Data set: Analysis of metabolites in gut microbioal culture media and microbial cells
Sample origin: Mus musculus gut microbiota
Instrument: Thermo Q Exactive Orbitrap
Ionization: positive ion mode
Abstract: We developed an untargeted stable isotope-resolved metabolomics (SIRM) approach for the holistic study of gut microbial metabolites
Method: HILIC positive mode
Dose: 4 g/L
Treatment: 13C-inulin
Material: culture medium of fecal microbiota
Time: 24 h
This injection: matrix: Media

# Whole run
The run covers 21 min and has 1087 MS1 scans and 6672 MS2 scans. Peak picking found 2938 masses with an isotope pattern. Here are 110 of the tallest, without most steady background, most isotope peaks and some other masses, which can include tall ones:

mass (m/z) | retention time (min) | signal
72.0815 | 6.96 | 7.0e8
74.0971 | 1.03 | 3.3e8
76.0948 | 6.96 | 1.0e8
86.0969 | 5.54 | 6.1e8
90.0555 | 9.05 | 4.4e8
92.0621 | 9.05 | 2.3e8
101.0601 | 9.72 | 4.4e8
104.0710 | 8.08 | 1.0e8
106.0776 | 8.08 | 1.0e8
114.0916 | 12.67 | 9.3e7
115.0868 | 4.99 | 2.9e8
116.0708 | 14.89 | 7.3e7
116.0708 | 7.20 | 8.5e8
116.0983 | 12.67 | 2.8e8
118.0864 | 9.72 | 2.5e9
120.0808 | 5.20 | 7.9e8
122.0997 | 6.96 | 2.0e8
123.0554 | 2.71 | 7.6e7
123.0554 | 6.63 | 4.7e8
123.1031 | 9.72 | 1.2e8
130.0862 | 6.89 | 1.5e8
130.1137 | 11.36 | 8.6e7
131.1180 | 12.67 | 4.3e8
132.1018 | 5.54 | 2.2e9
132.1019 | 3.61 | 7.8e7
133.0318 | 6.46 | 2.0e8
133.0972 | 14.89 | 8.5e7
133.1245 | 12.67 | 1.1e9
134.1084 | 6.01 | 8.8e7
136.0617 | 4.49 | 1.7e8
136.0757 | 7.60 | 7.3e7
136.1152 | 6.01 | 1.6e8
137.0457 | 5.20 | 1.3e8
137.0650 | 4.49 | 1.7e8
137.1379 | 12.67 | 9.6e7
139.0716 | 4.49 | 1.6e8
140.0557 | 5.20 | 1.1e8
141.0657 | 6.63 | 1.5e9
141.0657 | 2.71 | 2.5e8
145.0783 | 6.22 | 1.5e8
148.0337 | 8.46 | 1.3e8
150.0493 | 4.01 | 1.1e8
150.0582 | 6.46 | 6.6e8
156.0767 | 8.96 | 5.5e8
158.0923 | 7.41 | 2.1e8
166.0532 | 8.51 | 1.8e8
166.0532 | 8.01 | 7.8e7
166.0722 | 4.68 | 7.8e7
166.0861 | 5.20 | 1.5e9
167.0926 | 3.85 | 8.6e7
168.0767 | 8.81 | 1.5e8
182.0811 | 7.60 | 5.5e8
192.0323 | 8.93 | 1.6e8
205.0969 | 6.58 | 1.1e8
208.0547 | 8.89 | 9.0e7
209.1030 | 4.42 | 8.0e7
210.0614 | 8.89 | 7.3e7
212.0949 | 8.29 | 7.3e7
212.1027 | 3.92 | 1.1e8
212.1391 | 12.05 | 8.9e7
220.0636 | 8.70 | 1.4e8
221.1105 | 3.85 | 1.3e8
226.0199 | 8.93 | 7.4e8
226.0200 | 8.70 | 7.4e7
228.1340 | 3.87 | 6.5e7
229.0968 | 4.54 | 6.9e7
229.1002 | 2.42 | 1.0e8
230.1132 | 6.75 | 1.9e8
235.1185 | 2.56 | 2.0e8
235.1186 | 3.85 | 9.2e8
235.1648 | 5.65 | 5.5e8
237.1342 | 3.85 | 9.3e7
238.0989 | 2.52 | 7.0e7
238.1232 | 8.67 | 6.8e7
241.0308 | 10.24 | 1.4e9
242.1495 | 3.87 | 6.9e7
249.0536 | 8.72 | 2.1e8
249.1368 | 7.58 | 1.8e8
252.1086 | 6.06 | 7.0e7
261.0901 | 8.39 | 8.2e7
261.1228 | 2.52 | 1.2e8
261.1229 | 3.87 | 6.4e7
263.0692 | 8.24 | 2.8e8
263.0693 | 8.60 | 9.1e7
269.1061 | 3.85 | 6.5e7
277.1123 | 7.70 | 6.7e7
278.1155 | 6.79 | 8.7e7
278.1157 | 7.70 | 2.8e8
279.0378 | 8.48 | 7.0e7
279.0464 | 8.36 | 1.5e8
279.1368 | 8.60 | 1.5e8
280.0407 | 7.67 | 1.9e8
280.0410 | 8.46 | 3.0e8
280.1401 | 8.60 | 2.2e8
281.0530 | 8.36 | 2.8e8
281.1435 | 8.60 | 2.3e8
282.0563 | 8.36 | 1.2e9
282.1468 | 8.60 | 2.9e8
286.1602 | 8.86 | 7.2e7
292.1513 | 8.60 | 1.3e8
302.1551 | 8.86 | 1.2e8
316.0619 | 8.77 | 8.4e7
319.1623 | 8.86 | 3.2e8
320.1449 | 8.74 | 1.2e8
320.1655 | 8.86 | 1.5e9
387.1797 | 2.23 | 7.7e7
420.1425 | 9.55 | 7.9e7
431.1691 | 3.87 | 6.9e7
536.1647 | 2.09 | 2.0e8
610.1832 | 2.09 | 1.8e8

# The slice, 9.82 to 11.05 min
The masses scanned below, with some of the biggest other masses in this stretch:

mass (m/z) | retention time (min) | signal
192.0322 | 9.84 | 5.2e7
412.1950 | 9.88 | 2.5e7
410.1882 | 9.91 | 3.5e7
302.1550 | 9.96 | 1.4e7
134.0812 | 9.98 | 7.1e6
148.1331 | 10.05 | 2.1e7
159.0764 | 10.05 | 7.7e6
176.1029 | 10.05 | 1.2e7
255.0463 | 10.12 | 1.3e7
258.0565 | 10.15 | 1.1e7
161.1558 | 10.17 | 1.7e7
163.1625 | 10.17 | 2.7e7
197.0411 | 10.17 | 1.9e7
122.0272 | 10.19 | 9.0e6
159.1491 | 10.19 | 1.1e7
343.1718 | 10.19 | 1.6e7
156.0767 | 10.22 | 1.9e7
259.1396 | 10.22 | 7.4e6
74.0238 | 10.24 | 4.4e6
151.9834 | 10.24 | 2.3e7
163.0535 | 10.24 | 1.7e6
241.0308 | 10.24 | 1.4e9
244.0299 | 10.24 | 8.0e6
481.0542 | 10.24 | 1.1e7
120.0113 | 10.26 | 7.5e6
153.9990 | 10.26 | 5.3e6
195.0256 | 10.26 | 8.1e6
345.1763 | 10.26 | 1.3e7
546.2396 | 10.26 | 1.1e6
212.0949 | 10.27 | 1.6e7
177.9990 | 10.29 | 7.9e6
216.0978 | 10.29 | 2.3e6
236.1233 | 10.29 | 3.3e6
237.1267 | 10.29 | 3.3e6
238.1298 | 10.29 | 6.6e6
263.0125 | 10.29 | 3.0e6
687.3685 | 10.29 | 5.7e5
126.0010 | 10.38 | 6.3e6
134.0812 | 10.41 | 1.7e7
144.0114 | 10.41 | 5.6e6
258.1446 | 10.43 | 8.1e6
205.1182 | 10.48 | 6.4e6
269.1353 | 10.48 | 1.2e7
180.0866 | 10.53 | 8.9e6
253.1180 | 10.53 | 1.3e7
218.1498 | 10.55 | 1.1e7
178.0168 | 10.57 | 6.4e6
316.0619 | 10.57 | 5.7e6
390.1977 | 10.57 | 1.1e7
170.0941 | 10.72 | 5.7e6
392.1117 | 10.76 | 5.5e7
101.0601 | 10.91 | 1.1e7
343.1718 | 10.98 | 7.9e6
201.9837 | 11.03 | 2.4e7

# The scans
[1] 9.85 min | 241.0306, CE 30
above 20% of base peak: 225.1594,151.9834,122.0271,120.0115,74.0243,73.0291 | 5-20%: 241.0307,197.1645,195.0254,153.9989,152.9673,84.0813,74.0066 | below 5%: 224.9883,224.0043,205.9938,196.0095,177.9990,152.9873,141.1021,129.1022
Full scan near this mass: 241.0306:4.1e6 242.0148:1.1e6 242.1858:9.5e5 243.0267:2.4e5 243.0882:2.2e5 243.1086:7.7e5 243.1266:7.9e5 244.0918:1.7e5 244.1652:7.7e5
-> [M+H]+ of C6H12N2O4S2; probably Cystine, NC(CSSCC(N)C(=O)O)C(=O)O or a near isomer. Estimated probability 0.74. Class: Carboxylic acids and derivatives.
Candidates for C6H12N2O4S2 [M+H]+, with the chance of each: 0.37 Cystine, NC(CSSCC(N)C(=O)O)C(=O)O; 0.63 other
Annotated peaks: 73.0291 = C3H5O2+; 74.0066 = C2H4NS+; 74.0243 = C2H4NO2+; 84.0813 = C5H10N+; 120.0115 = C3H6NO2S+; 122.0271 = C3H8NO2S+; 151.9834 = C3H6NO2S2+ (C3H7NO2 lost); 152.9673 = C3H5O3S2+ (C3H8N2O lost); 153.9989 = C3H8NO2S2+ (C3H5NO2 lost); 177.9990 = C5H8NO2S2+ (CH5NO2 lost); 195.0254 = C5H11N2O2S2+ (CH2O2 lost); 241.0307 = C6H13N2O4S2+ precursor

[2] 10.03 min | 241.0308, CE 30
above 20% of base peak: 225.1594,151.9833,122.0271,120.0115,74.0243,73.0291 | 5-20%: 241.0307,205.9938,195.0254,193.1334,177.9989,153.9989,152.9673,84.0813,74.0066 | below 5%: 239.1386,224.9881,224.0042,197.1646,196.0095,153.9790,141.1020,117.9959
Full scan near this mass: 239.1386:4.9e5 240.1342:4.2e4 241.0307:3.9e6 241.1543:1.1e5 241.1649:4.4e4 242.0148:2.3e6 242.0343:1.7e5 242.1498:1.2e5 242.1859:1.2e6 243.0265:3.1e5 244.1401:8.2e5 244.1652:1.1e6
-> [M+H]+ of C6H12N2O4S2; probably Cystine, NC(CSSCC(N)C(=O)O)C(=O)O or a near isomer. Estimated probability 0.74. Class: Carboxylic acids and derivatives.
Candidates for C6H12N2O4S2 [M+H]+, with the chance of each: 0.37 Cystine, NC(CSSCC(N)C(=O)O)C(=O)O; 0.63 other
Annotated peaks: 73.0291 = C3H5O2+; 74.0066 = C2H4NS+; 74.0243 = C2H4NO2+; 84.0813 = C5H10N+; 120.0115 = C3H6NO2S+; 122.0271 = C3H8NO2S+; 151.9833 = C3H6NO2S2+ (C3H7NO2 lost); 152.9673 = C3H5O3S2+ (C3H8N2O lost); 153.9989 = C3H8NO2S2+ (C3H5NO2 lost); 177.9989 = C5H8NO2S2+ (CH5NO2 lost); 195.0254 = C5H11N2O2S2+ (CH2O2 lost); 196.0095 = C5H10NO3S2+ (CH3NO lost); 205.9938 = C6H8NO3S2+ (H2O + NH3 lost); 241.0307 = C6H13N2O4S2+ precursor

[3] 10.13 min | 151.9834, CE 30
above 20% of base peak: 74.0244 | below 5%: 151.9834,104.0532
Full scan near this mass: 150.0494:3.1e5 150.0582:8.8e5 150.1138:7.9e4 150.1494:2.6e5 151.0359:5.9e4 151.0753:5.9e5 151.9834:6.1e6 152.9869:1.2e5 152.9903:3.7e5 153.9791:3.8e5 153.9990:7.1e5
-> This mass peaks at the same time as that of scan 1, which has this ion among its fragments, so it may be a piece formed before the scan. Going by this scan only: Composition C3H6NO2S2+; not identified further. Possibly formed in the source. Estimated probability 0.91.
Annotated peaks: 74.0244 = C2H4NO2+ (CH2S2 lost); 151.9834 = C3H6NO2S2+ precursor

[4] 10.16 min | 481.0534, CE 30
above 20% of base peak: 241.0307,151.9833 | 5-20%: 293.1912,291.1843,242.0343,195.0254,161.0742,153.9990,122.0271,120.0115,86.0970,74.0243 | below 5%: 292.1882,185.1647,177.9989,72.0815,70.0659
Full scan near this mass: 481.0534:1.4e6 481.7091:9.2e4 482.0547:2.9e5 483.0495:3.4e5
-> This mass peaks at the same time as that of scan 1, and together they fit one molecule, C6H12N2O4S2, as [M+H]+ there and [2M+H]+ here. Going by this scan only: The ion at 241.0307 would be the monomer if this is a proton-bound dimer. Low-mass fragments fit 86.0970 C5H12N+, 74.0243 C2H4NO2+. No formula scored well. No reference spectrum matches.

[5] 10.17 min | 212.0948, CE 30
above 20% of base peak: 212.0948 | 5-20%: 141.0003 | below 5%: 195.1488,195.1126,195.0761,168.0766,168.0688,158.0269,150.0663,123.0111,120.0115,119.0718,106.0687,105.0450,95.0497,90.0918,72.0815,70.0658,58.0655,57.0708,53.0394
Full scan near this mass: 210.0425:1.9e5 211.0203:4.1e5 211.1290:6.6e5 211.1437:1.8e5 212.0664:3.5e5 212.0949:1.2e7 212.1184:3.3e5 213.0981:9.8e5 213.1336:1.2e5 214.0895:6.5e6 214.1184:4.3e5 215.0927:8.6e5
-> Tentative composition C7H18NO4S+.

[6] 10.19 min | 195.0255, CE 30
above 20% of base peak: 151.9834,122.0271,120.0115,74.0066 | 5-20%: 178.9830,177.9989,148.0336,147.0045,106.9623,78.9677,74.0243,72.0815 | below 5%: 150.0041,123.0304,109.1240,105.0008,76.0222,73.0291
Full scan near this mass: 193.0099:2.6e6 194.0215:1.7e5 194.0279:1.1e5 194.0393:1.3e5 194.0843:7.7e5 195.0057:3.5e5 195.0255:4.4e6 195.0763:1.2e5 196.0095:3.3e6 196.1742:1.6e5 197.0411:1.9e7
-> C5H11N2O2S2+; most likely C5H10N2O2S2 as [M+H]+. No structure assigned. Estimated probability 0.82. Class: Carboxylic acids and derivatives.
Candidates, with the chance of each: 0.11 N=CCSSCC(N)C(=O)O as [M+H]+ (in silico); 0.03 NC(O)CSSCC(N)C(=O)O as [M+H-H2O]+; 0.86 other
Annotated peaks: 72.0815 = C4H10N+; 74.0066 = C2H4NS+; 74.0243 = C2H4NO2+; 78.9677 = CH3S2+; 105.0008 = C3H5O2S+ (C2H6N2S lost); 106.9623 = C2H3OS2+ (C3H8N2O lost); 120.0115 = C3H6NO2S+ (C2H5NS lost); 122.0271 = C3H8NO2S+ (C2H3NS lost); 147.0045 = C4H7N2S2+ (CH4O2 lost); 151.9834 = C3H6NO2S2+ (C2H5N lost); 177.9989 = C5H8NO2S2+ (NH3 lost)

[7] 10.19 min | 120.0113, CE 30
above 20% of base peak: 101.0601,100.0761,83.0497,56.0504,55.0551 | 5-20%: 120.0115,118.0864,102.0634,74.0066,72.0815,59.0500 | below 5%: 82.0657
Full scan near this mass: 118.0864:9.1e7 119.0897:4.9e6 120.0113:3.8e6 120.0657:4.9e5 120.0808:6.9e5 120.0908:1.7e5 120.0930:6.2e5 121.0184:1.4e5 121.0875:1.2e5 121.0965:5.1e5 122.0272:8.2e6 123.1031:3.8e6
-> This mass peaks at the same time as that of scan 1, whose fragments include this mass, so it may be a piece formed before the scan. From this scan alone: Tentative composition C3H6NO2S+. Possibly formed in the source. Much of the strong signal is not assigned to this ion.

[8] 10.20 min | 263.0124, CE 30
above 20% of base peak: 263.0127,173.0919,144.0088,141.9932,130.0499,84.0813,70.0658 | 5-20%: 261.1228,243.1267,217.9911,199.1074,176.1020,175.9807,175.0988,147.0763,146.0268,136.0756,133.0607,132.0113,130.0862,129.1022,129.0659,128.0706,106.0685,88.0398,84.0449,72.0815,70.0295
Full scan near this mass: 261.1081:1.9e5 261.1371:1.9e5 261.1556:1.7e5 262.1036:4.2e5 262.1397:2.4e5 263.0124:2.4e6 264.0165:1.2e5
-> This mass peaks at the same time as that of scan 1, and the two masses fit one molecule, C6H12N2O4S2, as [M+H]+ there and [M+Na]+ here. Tentatively Cystine, NC(CSSCC(N)C(=O)O)C(=O)O (C6H12N2O4S2, [M+Na]+). Estimated probability 0.61. Class: Carboxylic acids and derivatives.
Candidates for C6H12N2O4S2 [M+Na]+, with the chance of each: 0.61 Cystine, NC(CSSCC(N)C(=O)O)C(=O)O; 0.39 other
Annotated peaks: 70.0295 = C3H4NO+; 70.0658 = C4H8N+; 72.0815 = C4H10N+; 84.0449 = C4H6NO+; 84.0813 = C5H10N+; 88.0398 = C3H6NO2+; 106.0685 = C4H12NS+; 128.0706 = C6H10NO2+; 129.0659 = C5H9N2O2+; 130.0499 = C5H8NO3+; 130.0862 = C6H12NO2+; 132.0113 = C4H6NO2S+; 133.0607 = C4H9N2O3+; 141.9932 = C3H5NNaO2S+; 144.0088 = C3H7NNaO2S+; 146.0268 = C5H8NO2S+; 147.0763 = C5H11N2O3+; 175.9807 = C3H7NNaO2S2+ (C3H5NO2 lost); 217.9911 = C5H9NNaO3S2+ (CH3NO lost); 263.0127 = C6H12N2NaO4S2+ precursor

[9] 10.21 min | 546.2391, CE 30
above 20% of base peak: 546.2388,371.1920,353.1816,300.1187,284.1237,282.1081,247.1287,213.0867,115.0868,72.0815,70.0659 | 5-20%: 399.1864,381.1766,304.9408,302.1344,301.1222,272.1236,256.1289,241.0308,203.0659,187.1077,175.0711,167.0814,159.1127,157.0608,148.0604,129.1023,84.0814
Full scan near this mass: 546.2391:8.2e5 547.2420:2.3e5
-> Low-mass fragments fit 157.0608 C6H9N2O3+, 115.0868 C5H11N2O+, 84.0814 C5H10N+, 72.0815 C4H10N+, 70.0659 C4H8N+. Possible markers: 70.0659 (proline immonium). Ranked ion formulas (unconfirmed): C22H36N5O11+ 0.16. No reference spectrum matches.

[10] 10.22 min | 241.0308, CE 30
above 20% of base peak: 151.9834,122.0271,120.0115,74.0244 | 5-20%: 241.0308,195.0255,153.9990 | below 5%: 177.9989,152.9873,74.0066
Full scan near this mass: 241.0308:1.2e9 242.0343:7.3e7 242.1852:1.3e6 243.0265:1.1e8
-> Cystine, C6H12N2O4S2, [M+H]+, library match (level 2). SMILES NC(CSSCC(N)C(=O)O)C(=O)O. (Organic acids and derivatives > Carboxylic acids and derivatives).
Annotated peaks: 74.0066 = C2H4NS+; 74.0244 = C2H4NO2+; 120.0115 = C3H6NO2S+; 122.0271 = C3H8NO2S+; 151.9834 = C3H6NO2S2+ (C3H7NO2 lost); 153.9990 = C3H8NO2S2+ (C3H5NO2 lost); 177.9989 = C5H8NO2S2+ (CH5NO2 lost); 195.0255 = C5H11N2O2S2+ (CH2O2 lost); 241.0308 = C6H13N2O4S2+ precursor

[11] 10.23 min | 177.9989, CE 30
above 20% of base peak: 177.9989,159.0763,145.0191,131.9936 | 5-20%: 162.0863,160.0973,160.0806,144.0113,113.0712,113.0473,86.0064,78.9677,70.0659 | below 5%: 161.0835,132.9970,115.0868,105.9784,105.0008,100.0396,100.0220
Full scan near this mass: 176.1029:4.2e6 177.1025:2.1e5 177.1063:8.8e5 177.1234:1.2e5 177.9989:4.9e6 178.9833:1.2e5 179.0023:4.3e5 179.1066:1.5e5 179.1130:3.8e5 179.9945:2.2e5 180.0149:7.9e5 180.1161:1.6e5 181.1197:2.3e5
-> Comes out with scan 6, and the two masses fit one molecule, C5H10N2O2S2, as [M+H]+ there and [M+H-NH3]+ here. The ion is then C5H8NO2S2+.
Annotated peaks: 70.0659 = C4H8N+; 78.9677 = CH3S2+ (C4H5NO2 lost); 86.0064 = C3H4NS+ (C2H4O2S lost); 131.9936 = C4H6NS2+ (CH2O2 lost); 144.0113 = C5H6NO2S+ (H2S lost); 177.9989 = C5H8NO2S2+ precursor

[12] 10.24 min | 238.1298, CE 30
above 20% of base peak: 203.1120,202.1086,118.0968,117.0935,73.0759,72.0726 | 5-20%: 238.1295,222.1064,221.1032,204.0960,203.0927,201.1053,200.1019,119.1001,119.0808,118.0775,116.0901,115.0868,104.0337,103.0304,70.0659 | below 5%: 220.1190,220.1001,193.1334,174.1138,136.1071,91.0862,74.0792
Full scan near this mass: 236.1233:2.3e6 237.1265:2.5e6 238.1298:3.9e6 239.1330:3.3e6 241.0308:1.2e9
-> Mass differences fit 2 H2O to 202.1086. Low-mass fragments fit 115.0868 C5H11N2O+, 104.0337 C3H6NO3+, 73.0759 C3H9N2+, 70.0659 C4H8N+. No formula scored well. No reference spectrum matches.

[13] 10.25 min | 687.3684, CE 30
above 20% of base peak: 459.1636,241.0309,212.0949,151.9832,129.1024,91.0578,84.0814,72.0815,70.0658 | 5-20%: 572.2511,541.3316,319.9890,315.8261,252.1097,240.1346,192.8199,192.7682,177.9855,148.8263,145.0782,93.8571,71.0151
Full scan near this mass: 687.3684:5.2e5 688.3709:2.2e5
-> Low-mass fragments fit 84.0814 C5H10N+, 72.0815 C4H10N+, 70.0658 C4H8N+. Possible markers: 84.0814 (lysine or pipecolate immonium), 70.0658 (proline immonium). No formula scored well. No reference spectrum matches.

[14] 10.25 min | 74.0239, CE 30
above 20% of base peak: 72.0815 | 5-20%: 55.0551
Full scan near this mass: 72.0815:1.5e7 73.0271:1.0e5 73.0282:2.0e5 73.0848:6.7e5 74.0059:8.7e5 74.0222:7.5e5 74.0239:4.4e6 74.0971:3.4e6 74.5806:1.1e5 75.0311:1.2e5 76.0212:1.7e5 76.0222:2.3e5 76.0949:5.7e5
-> This mass peaks at the same time as that of scan 1, whose fragments include this mass, so it may be a piece broken off in the ion source. From this scan alone: Composition C2H4NO2+; not identified further. Possibly formed in the source. Much of the strong signal is not assigned to this ion. The spectrum may be mixed.

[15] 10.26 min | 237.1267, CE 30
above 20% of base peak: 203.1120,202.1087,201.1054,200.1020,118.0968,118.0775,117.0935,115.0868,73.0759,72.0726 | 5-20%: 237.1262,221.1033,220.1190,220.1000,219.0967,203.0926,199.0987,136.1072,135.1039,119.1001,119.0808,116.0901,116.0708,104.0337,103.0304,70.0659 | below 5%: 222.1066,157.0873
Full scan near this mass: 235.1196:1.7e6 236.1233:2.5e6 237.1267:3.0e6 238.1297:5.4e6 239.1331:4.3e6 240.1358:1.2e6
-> Mass differences fit 2 H2O to 201.1054. Low-mass fragments fit 116.0708 C5H10NO2+, 115.0868 C5H11N2O+, 104.0337 C3H6NO3+, 73.0759 C3H9N2+, 70.0659 C4H8N+. Possible markers: 70.0659 (proline immonium). No formula scored well. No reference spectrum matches.

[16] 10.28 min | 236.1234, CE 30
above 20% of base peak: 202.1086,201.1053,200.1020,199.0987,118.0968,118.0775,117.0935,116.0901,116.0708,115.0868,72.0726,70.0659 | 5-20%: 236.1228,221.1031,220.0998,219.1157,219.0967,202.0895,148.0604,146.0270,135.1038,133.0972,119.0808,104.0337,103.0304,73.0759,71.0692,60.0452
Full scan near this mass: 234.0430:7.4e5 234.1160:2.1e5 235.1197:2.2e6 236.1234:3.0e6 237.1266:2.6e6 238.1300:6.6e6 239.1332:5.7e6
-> Mass differences fit NH3 to 219.0967, 2 H2O to 200.1020. Low-mass fragments fit 133.0972 C5H13N2O2+, 116.0708 C5H10NO2+, 115.0868 C5H11N2O+, 104.0337 C3H6NO3+, 70.0659 C4H8N+, 60.0452 C2H6NO+. Possible markers: 70.0659 (proline immonium). No formula scored well. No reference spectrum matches.

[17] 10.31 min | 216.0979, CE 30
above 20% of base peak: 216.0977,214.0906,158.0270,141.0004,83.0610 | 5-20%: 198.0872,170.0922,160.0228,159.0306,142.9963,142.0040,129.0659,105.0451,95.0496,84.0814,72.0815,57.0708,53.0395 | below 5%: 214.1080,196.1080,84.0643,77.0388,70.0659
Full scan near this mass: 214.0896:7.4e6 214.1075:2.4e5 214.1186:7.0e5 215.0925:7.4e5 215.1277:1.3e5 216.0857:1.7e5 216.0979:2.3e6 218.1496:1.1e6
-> Tentative composition C8H14N3O4+. This spectrum alone may not be enough to confirm it.

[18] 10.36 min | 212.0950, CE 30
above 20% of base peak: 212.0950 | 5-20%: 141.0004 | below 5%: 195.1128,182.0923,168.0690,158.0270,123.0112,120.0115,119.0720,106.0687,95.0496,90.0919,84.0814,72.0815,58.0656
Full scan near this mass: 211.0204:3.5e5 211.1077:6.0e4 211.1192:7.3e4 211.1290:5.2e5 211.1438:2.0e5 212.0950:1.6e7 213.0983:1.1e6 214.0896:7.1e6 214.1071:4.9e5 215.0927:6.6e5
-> Tentative composition C7H18NO4S+. Estimated probability 0.78. Class: Organic sulfonic acids and derivatives.
Candidates for C7H17NO4S [M+H]+, with the chance of each: 0.28 C[N+](C)(CCO)CCCS(=O)(=O)[O-]; 0.03 CCN(CCO)CCCS(=O)(=O)O (in silico); 0.69 other
Annotated peaks: 58.0656 = C3H8N+; 72.0815 = C4H10N+; 84.0814 = C5H10N+; 90.0919 = C4H12NO+; 95.0496 = C6H7O+; 106.0687 = C4H12NS+; 123.0112 = C3H7O3S+ (C4H11NO lost); 168.0690 = C5H14NO3S+ (C2H4O lost); 212.0950 = C7H18NO4S+ precursor

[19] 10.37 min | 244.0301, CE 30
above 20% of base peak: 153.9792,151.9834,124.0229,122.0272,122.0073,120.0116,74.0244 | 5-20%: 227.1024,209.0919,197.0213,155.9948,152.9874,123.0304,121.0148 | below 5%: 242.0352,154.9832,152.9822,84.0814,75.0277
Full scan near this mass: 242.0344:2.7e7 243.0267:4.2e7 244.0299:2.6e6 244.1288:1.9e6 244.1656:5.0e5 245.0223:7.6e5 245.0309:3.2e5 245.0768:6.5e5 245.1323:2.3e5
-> Tentative composition C6H14NO5S2+. This ion alone may not settle the call. Estimated probability 0.57. The spectrum may be mixed.
Annotated peaks: 74.0244 = C2H4NO2+; 120.0116 = C3H6NO2S+; 122.0272 = C3H8NO2S+; 151.9834 = C3H6NO2S2+ (C3H8O3 lost); 153.9792 = C6H4NS2+

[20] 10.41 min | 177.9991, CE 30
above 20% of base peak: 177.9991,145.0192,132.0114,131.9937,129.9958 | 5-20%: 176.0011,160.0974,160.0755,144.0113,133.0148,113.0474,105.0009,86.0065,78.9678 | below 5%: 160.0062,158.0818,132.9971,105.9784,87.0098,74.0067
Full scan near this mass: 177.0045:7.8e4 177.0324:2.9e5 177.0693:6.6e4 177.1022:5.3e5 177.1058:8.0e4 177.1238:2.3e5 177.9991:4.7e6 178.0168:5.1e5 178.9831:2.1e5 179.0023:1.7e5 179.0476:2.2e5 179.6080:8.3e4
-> This mass peaks at the same time as that of scan 6, and together they fit one molecule, C5H10N2O2S2, as [M+H]+ there and [M+H-NH3]+ here. The ion is then C5H8NO2S2+.
Annotated peaks: 78.9678 = CH3S2+ (C4H5NO2 lost); 86.0065 = C3H4NS+ (C2H4O2S lost); 105.0009 = C3H5O2S+ (C2H3NS lost); 129.9958 = C4H4NO2S+ (CH4S lost); 131.9937 = C4H6NS2+ (CH2O2 lost); 132.0114 = C4H6NO2S+ (CH2S lost); 144.0113 = C5H6NO2S+ (H2S lost); 177.9991 = C5H8NO2S2+ precursor

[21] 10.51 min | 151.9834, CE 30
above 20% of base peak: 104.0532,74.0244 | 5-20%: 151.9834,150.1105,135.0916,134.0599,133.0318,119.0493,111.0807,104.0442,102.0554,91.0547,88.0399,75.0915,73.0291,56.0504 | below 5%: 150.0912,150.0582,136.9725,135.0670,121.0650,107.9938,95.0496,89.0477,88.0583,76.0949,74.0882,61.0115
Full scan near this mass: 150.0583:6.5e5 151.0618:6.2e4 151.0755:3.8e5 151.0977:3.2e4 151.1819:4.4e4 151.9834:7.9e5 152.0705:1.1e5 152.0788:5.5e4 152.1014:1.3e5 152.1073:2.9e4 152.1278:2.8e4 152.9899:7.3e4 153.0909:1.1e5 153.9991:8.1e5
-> This mass peaks at the same time as that of scan 1, whose fragments include this mass, so it may be a piece formed before the scan. Going by this scan only: Tentative composition C3H6NO2S2+. This scan alone may not settle the call. Estimated probability 0.89.
Candidates for C3H5NO2S2 [M+H]+, with the chance of each: 0.08 O=C(O)C1NCSS1 (in silico); 0.03 O=C(O)C1CSSN1 (in silico); 0.89 other
Annotated peaks: 56.0504 = C3H6N+ (O2S2 lost); 73.0291 = C3H5O2+ (HNS2 lost); 74.0244 = C2H4NO2+ (CH2S2 lost); 88.0399 = C3H6NO2+ (S2 lost); 151.9834 = C3H6NO2S2+ precursor

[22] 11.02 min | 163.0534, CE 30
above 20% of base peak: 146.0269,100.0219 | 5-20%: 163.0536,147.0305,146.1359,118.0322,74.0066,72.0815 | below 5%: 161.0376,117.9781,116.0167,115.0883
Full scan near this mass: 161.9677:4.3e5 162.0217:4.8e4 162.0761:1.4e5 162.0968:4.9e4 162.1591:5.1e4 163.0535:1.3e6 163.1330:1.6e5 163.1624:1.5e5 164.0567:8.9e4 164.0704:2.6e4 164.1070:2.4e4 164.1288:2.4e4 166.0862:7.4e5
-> Composition C5H11N2O2S+; not identified further. Estimated probability 1.00. Class: Carboxylic acids and derivatives.
Candidates for C5H10N2O2S [M+H]+, with the chance of each: 0.18 2-amino-3-(2-iminoethylsulfanyl)propanoic acid, N=CCSCC(N)C(=O)O; 0.12 NCC1NC(C(=O)O)CS1 (in silico); 0.70 other
Annotated peaks: 72.0815 = C4H10N+ (CHNO2S lost); 74.0066 = C2H4NS+ (C3H7NO2 lost); 100.0219 = C4H6NS+ (CH5NO2 lost); 118.0322 = C4H8NOS+ (CH3NO lost); 146.0269 = C5H8NO2S+ (NH3 lost); 163.0536 = C5H11N2O2S+ precursor

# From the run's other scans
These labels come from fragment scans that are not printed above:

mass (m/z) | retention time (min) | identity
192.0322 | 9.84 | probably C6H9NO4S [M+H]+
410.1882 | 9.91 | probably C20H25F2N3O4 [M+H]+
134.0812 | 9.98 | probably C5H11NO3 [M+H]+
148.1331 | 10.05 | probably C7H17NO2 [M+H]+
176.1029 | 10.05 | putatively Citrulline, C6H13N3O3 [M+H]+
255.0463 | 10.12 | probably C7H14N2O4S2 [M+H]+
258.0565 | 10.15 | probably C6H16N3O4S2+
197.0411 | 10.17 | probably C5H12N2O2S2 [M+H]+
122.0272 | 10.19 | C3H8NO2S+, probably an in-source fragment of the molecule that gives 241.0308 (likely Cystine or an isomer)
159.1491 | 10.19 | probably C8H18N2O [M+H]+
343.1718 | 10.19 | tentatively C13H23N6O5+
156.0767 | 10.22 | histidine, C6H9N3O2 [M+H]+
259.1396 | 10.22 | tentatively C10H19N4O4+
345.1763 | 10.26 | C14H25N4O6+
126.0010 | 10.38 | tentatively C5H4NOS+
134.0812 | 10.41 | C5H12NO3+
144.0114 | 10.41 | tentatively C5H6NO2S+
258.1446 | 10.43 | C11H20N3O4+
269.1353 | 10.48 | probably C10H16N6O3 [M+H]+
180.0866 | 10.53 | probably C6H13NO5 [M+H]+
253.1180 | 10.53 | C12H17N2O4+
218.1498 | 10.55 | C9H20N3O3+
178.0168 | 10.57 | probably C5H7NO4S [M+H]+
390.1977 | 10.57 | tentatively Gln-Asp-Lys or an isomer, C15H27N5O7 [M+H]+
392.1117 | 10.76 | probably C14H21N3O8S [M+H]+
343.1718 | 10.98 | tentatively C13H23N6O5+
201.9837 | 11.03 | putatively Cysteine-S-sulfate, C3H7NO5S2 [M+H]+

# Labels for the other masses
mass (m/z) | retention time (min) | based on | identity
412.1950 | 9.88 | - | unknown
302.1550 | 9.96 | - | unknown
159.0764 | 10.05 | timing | probably [M+H-NH3]+ of the molecule that gives 176.1029 (putatively Citrulline)
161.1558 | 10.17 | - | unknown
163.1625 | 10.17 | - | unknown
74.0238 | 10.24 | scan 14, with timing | C2H4NO2+, probably an in-source fragment of the molecule that gives 241.0308 (likely Cystine or an isomer)
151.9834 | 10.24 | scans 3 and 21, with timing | C3H6NO2S2+, probably an in-source fragment of the molecule that gives 241.0308 (likely Cystine or an isomer)
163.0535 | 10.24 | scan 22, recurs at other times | C5H11N2O2S+ (perhaps background, or a peak's tail)
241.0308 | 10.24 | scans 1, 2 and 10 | likely Cystine or an isomer, C6H12N2O4S2 [M+H]+
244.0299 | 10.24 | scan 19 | tentatively C6H14NO5S2+ (the spectrum may be mixed)
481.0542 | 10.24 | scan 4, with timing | probably [2M+H]+ of the molecule that gives 241.0308 (likely Cystine or an isomer)
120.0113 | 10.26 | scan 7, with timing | C3H6NO2S+, probably an in-source fragment of the molecule that gives 241.0308 (likely Cystine or an isomer)
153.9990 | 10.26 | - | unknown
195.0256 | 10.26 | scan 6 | probably C5H10N2O2S2 [M+H]+
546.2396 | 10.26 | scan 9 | unknown
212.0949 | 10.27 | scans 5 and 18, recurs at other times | tentatively C7H18NO4S+ (perhaps background, or a peak's tail)
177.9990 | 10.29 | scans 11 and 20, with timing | probably [M+H-NH3]+ of the molecule that gives 195.0256 (C5H10N2O2S2)
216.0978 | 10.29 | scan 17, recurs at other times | tentatively C8H14N3O4+ (perhaps background, or a peak's tail)
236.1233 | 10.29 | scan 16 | unknown
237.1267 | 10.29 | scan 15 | unknown
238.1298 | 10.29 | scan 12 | unknown
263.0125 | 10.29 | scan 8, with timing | probably [M+Na]+ of the molecule that gives 241.0308 (likely Cystine or an isomer)
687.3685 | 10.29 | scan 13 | unknown
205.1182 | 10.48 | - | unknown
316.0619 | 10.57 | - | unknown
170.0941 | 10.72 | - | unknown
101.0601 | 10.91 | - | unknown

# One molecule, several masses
- At 10.05 min, 2 masses probably come from one molecule, putatively Citrulline (C6H13N3O3): 176.1029 [M+H]+ and 159.0764 [M+H-NH3]+.
- At 10.24 min, 7 masses probably come from one molecule, likely Cystine or an isomer (C6H12N2O4S2): 241.0308 [M+H]+, 263.0125 [M+Na]+, 481.0542 [2M+H]+, 74.0238 fragment, 120.0113 fragment, 122.0272 fragment and 151.9834 fragment.
- At 10.26 min, 2 masses probably come from one molecule, C5H10N2O2S2: 195.0256 [M+H]+ and 177.9990 [M+H-NH3]+.